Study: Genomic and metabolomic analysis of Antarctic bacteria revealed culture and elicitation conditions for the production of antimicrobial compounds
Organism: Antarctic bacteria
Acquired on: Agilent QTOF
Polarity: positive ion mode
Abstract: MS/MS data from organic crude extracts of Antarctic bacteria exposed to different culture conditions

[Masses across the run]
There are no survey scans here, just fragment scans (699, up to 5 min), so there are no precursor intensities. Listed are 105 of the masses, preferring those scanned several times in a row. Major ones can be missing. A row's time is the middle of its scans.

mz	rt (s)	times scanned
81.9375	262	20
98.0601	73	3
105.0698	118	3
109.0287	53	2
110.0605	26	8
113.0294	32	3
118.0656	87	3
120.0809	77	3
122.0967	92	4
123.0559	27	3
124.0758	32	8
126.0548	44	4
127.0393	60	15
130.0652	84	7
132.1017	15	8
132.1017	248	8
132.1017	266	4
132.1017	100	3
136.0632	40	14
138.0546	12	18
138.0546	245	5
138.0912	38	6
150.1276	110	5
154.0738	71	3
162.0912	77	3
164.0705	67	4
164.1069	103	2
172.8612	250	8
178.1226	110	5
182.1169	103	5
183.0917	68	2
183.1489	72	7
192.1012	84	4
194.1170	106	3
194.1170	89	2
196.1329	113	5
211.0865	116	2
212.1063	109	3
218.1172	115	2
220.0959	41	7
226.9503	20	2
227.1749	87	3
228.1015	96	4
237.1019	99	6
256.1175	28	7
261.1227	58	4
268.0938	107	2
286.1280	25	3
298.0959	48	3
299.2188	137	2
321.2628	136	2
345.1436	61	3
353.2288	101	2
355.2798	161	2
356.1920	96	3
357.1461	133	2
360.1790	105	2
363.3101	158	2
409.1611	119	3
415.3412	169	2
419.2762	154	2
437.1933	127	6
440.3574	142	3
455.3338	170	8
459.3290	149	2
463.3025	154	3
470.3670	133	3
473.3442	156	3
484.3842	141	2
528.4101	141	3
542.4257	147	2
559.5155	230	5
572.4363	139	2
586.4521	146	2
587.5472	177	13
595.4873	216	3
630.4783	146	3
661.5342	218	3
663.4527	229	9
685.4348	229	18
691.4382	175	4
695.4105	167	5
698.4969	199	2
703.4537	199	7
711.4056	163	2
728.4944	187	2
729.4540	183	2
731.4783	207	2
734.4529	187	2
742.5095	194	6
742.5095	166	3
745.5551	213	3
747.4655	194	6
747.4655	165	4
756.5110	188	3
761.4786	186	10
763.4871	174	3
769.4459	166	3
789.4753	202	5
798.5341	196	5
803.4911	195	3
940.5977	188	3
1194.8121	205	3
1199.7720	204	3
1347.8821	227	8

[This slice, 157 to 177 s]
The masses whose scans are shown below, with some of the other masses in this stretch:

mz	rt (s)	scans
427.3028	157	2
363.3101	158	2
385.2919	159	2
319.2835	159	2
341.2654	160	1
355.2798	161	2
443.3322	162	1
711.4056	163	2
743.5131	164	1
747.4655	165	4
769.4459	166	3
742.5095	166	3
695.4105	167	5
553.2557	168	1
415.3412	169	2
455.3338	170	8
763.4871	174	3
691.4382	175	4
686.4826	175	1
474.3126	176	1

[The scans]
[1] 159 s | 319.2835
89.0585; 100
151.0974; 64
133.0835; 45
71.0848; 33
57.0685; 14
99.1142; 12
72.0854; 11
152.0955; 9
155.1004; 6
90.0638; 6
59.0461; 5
Likely Triethylene Glycol Monododecyl Ether, CCCCCCCCCCCCOCCOCCOCCO or a close isomer (C18H38O4, [M+H]+). Estimated probability 0.74. Likely class: Organooxygen compounds.
Assigned peaks: 151.0974: C6H15O4+ (C12H24 lost) | 71.0848: C5H11+ | 57.0685: C4H9+

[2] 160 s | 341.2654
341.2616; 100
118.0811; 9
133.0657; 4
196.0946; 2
Elutes with scan 1, and the two masses fit one molecule, C18H38O4, as [M+H]+ there and [M+Na]+ here. So this ion is probably C18H38NaO4+.

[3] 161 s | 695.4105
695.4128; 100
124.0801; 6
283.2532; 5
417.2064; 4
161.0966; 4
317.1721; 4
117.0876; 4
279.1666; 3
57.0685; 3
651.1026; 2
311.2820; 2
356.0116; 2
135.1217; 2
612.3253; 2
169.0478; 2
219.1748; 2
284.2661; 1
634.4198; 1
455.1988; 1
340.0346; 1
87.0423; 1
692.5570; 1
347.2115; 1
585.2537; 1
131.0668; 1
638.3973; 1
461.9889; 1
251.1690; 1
Low-mass fragments fit 87.0423 C4H7O2+, 57.0685 C4H9+.

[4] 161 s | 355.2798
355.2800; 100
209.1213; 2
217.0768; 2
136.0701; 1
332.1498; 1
Reads as siloxane background ion. A better scan would help confirm this. Estimated probability 0.92.

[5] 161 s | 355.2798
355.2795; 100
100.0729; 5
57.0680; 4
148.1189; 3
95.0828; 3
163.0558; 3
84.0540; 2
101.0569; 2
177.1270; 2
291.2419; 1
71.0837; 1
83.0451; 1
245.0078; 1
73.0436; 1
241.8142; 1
Reads as siloxane background ion. A better scan would help confirm this. Estimated probability 0.92.

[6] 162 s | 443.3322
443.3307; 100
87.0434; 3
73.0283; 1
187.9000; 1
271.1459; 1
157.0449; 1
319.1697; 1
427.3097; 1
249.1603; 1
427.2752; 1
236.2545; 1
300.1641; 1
Reads as siloxane background ion. A better scan would help confirm this. Estimated probability 0.92.

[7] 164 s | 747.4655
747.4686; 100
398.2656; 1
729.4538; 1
Likely Nigericin, COC1CC(CC2CCC(C)C(C(C)C(=O)O)O2)OC2(OC(C)(C3CCC(C)(C4OC(C5OC(O)(CO)C(C)CC5C)CC4C)O3)CC2C)C1C or a close isomer (C40H68O11, [M+Na]+). A better scan would help confirm this. Estimated probability 0.76.
Assigned peaks: 747.4686: C40H68NaO11+ (precursor) | 729.4538: C40H66NaO10+ (H2O lost)
Possible structures for C40H68O11 [M+Na]+ (probability): Nigericin, COC1CC(CC2CCC(C)C(C(C)C(=O)O)O2)OC2(OC(C)(C3CCC(C)(C4OC(C5OC(O)(CO)C(C)CC5C)CC4C)O3)CC2C)C1C: 0.37 | COC1CC(CC(O)CCC(C)=CC(C)C(=O)O)OC2(OC(C)(C3CCC(C)(C4OC(C5OC(O)(CO)C(C)CC5C)CC4C)O3)CC2C)C1C: 0.05 | COC1CC(CC2CCC(C)C(C(C)C(=O)O)O2)OC2(OC(C)(C(O)=CCC(C)C(O)=C(C)CCC3OC(O)(CO)C(C)CC3C)CC2C)C1C: 0.03 | not listed: 0.55

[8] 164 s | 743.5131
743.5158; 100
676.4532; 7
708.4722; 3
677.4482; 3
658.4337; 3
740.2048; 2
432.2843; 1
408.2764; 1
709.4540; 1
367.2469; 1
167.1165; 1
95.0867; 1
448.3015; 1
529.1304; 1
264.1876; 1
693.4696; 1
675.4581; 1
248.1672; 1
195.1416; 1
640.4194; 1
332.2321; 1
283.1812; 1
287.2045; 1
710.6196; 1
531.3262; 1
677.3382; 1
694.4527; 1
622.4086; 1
Precursor loses H2O + NH3 to 708.4722. Low-mass fragments fit 95.0867 C7H11+.

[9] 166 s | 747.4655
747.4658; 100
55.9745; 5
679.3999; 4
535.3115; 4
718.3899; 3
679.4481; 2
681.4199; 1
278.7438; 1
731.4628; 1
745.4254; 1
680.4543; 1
Tentative composition C40H68NaO11+. A better scan would help confirm this.

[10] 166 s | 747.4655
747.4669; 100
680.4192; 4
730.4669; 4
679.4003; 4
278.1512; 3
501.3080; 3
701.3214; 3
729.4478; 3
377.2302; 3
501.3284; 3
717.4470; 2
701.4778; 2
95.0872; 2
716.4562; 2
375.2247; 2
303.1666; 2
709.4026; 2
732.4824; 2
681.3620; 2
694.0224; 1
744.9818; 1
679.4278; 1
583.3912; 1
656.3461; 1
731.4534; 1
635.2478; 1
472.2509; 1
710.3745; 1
C40H68NaO11+; most likely C40H68O11 as [M+Na]+. No structure assigned. A better scan would help confirm this. Estimated probability 0.71.
Assigned peaks: 747.4669: C40H68NaO11+ (precursor) | 729.4478: C40H66NaO10+ (H2O lost) | 717.4470: C39H66NaO10+ (CH2O lost) | 679.4003: C35H60NaO11+ (C5H8 lost) | 583.3912: C34H56NaO6+ (C6H12O5 lost) | 501.3284: C23H49O11+ | 501.3080: C26H45O9+
Possible structures for C40H68O11 [M+Na]+ (probability): Nigericin, COC1CC(CC2CCC(C)C(C(C)C(=O)O)O2)OC2(OC(C)(C3CCC(C)(C4OC(C5OC(O)(CO)C(C)CC5C)CC4C)O3)CC2C)C1C: 0.34 | Abierixin, COC1CC(CC(O)CCC(C)C=C(C)C(=O)O)OC2(OC(C)(C3CCC(C)(C4OC(C5OC(O)(CO)C(C)CC5C)CC4C)O3)CC2C)C1C: 0.11 | not listed: 0.55

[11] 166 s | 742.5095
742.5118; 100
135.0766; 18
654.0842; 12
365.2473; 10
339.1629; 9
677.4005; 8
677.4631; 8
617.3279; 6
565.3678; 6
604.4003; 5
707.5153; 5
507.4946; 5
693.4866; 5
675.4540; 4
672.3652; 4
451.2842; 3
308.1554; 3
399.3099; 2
Elutes with scan 7, and the two masses fit one molecule, C40H68O11, as [M+Na]+ there and [M+NH4]+ here. The ion is then C40H72NO11+.

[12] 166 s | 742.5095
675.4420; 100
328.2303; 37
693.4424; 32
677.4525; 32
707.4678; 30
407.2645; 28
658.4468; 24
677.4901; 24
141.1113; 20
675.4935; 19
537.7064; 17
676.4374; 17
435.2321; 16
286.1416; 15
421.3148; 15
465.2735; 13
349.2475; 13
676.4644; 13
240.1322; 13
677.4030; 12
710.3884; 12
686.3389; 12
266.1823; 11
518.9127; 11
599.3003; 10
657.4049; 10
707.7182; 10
Comes out with scan 7, and the two masses fit one molecule, C40H68O11, as [M+Na]+ there and [M+NH4]+ here. The ion is then C40H72NO11+.
Assigned peaks: 707.4678: C40H67O10+ (H2O + NH3 lost) | 676.4644: C35H66NO11+ (C5H6 lost) | 676.4374: C38H62NO9+ | 675.4420: C39H63O9+ | 658.4468: C35H64NO10+ (C5H8O lost) | 421.3148: C22H45O7+ | 407.2645: C20H39O8+ | 286.1416: C17H20NO3+

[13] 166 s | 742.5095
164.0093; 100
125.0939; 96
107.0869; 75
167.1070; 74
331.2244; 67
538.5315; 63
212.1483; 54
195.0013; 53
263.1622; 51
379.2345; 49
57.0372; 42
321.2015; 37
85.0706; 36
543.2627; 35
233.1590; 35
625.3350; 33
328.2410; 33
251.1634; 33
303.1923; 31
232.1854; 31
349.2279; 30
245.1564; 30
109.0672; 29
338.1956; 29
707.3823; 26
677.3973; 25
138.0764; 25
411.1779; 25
Appears at about the same time as scan 7, and together they fit one molecule, C40H68O11, as [M+Na]+ there and [M+NH4]+ here. The ion is then C40H72NO11+.
Assigned peaks: 338.1956: C18H28NO5+ | 331.2244: C21H31O3+ | 303.1923: C19H27O3+ | 263.1622: C16H23O3+ | 251.1634: C15H23O3+ | 167.1070: C10H15O2+

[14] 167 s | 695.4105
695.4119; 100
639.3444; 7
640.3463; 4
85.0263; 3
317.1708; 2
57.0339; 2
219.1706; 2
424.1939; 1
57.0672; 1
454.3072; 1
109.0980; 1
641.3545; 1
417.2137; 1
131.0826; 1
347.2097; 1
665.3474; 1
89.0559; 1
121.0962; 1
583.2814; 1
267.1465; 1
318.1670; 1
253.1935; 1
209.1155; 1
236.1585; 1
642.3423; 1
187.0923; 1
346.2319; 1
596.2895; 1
Precursor loses C4H8 to 639.3444. Low-mass fragments fit 57.0339 C3H5O+.

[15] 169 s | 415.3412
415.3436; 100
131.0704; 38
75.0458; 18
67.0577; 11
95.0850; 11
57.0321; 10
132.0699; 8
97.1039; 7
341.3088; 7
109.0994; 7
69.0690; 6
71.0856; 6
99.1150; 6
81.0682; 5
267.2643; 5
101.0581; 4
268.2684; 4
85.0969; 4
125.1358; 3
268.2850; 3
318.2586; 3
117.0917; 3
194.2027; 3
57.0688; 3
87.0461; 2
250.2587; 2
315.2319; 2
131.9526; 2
C24H47O5+; most likely C24H46O5 as [M+H]+. No structure assigned. Estimated probability 0.91. Likely class: Glycerolipids. A better scan would help confirm this.
Assigned peaks: 415.3436: C24H47O5+ (precursor) | 131.0704: C6H11O3+ | 117.0917: C6H13O2+ | 109.0994: C8H13+ | 101.0581: C5H9O2+ | 99.1150: C7H15+ | 95.0850: C7H11+ | 81.0682: C6H9+ | 71.0856: C5H11+ | 69.0690: C5H9+ | 57.0688: C4H9+ | 57.0321: C3H5O+

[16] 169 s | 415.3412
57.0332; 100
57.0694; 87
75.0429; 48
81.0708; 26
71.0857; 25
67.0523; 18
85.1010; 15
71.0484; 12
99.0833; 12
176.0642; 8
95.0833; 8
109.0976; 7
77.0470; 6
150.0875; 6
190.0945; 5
C24H47O5+; most likely C24H46O5 as [M+H]+. No structure assigned. Estimated probability 0.76.
Assigned peaks: 85.1010: C6H13+ | 81.0708: C6H9+ | 75.0429: C3H7O2+ | 71.0857: C5H11+ | 71.0484: C4H7O+ | 57.0694: C4H9+ | 57.0332: C3H5O+
Possible structures for C24H48O6 [M+H-H2O]+ (probability): 3-(2,3-Dihydroxypropoxy)-2-hydroxypropyl stearate, CCCCCCCCCCCCCCCCCC(=O)OCC(O)COCC(O)CO: 0.11 | [2-(2,3-dihydroxypropoxy)-3-hydroxypropyl] octadecanoate, CCCCCCCCCCCCCCCCCC(=O)OCC(CO)OCC(O)CO: 0.03 | not listed: 0.86

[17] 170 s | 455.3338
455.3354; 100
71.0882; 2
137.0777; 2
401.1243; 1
Tentative composition C24H48NaO6+. A better scan would help confirm this.

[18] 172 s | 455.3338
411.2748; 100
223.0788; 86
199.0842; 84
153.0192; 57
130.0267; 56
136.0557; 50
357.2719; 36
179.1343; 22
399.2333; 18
Tentative composition C24H48NaO6+. A better scan would help confirm this. Some main peaks are unassigned, so the spectrum may be mixed.

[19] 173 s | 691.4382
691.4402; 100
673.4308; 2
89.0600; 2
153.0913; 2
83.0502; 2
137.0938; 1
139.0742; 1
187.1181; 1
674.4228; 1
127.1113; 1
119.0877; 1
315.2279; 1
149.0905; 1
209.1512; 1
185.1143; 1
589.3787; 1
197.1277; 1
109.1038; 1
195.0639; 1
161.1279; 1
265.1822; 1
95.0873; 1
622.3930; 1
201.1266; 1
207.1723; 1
Precursor loses H2O to 673.4308. Low-mass fragments fit 149.0905 C5H13N2O3+, 89.0600 C4H9O2+, 83.0502 C5H7O+. Often a marker: 89.0600 (polyethylene glycol unit); isomers are possible.

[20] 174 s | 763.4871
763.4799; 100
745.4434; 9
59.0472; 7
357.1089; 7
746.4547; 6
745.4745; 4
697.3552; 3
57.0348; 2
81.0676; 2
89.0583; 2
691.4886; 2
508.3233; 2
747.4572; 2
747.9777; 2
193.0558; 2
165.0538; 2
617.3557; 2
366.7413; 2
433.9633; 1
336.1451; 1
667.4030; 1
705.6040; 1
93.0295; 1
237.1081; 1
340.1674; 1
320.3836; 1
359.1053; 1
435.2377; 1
Precursor loses H2O to 745.4745. Low-mass fragments fit 89.0583 C4H9O2+, 57.0348 C3H5O+. Often a marker: 89.0583 (polyethylene glycol unit); isomers are possible.

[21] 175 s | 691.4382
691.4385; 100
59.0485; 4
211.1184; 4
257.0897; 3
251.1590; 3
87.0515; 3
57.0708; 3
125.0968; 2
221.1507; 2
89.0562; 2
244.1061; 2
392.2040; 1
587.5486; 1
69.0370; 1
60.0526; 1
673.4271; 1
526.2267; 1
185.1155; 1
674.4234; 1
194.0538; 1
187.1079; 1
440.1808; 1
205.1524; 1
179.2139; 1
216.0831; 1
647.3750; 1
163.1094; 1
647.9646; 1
Precursor loses H2O to 673.4271. Low-mass fragments fit 125.0968 C8H13O+, 59.0485 C3H7O+, 57.0708 C4H9+.

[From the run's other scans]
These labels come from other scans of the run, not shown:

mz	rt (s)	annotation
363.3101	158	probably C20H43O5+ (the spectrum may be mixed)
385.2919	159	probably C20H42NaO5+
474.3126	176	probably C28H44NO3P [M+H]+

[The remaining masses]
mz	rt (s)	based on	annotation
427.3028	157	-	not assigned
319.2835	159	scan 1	likely Triethylene Glycol Monododecyl Ether or an isomer, C18H38O4 [M+H]+, usually a lab contaminant
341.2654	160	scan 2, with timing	probably [M+Na]+ of the molecule that gives 319.2835 (likely Triethylene Glycol Monododecyl Ether or an isomer), usually a lab contaminant
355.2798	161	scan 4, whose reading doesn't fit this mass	not assigned
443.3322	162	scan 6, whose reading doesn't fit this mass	not assigned
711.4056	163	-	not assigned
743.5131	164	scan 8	not assigned
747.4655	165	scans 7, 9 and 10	likely Nigericin or an isomer, C40H68O11 [M+Na]+
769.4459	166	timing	probably [M+2Na-H]+ of the molecule that gives 747.4655 (likely Nigericin or an isomer)
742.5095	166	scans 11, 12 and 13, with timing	probably [M+NH4]+ of the molecule that gives 747.4655 (likely Nigericin or an isomer)
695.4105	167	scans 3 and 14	not assigned
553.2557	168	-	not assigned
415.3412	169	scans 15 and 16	probably C24H46O5 [M+H]+
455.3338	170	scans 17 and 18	tentatively C24H48NaO6+
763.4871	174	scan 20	not assigned
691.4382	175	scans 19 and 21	not assigned
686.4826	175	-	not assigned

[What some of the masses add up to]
- At 159 s, 2 masses probably come from one molecule, likely Triethylene Glycol Monododecyl Ether or an isomer (C18H38O4), usually a lab contaminant: 319.2835 [M+H]+ and 341.2654 [M+Na]+.
- At 165 s, 3 masses probably come from one molecule, likely Nigericin or an isomer (C40H68O11): 747.4655 [M+Na]+, 742.5095 [M+NH4]+ and 769.4459 [M+2Na-H]+.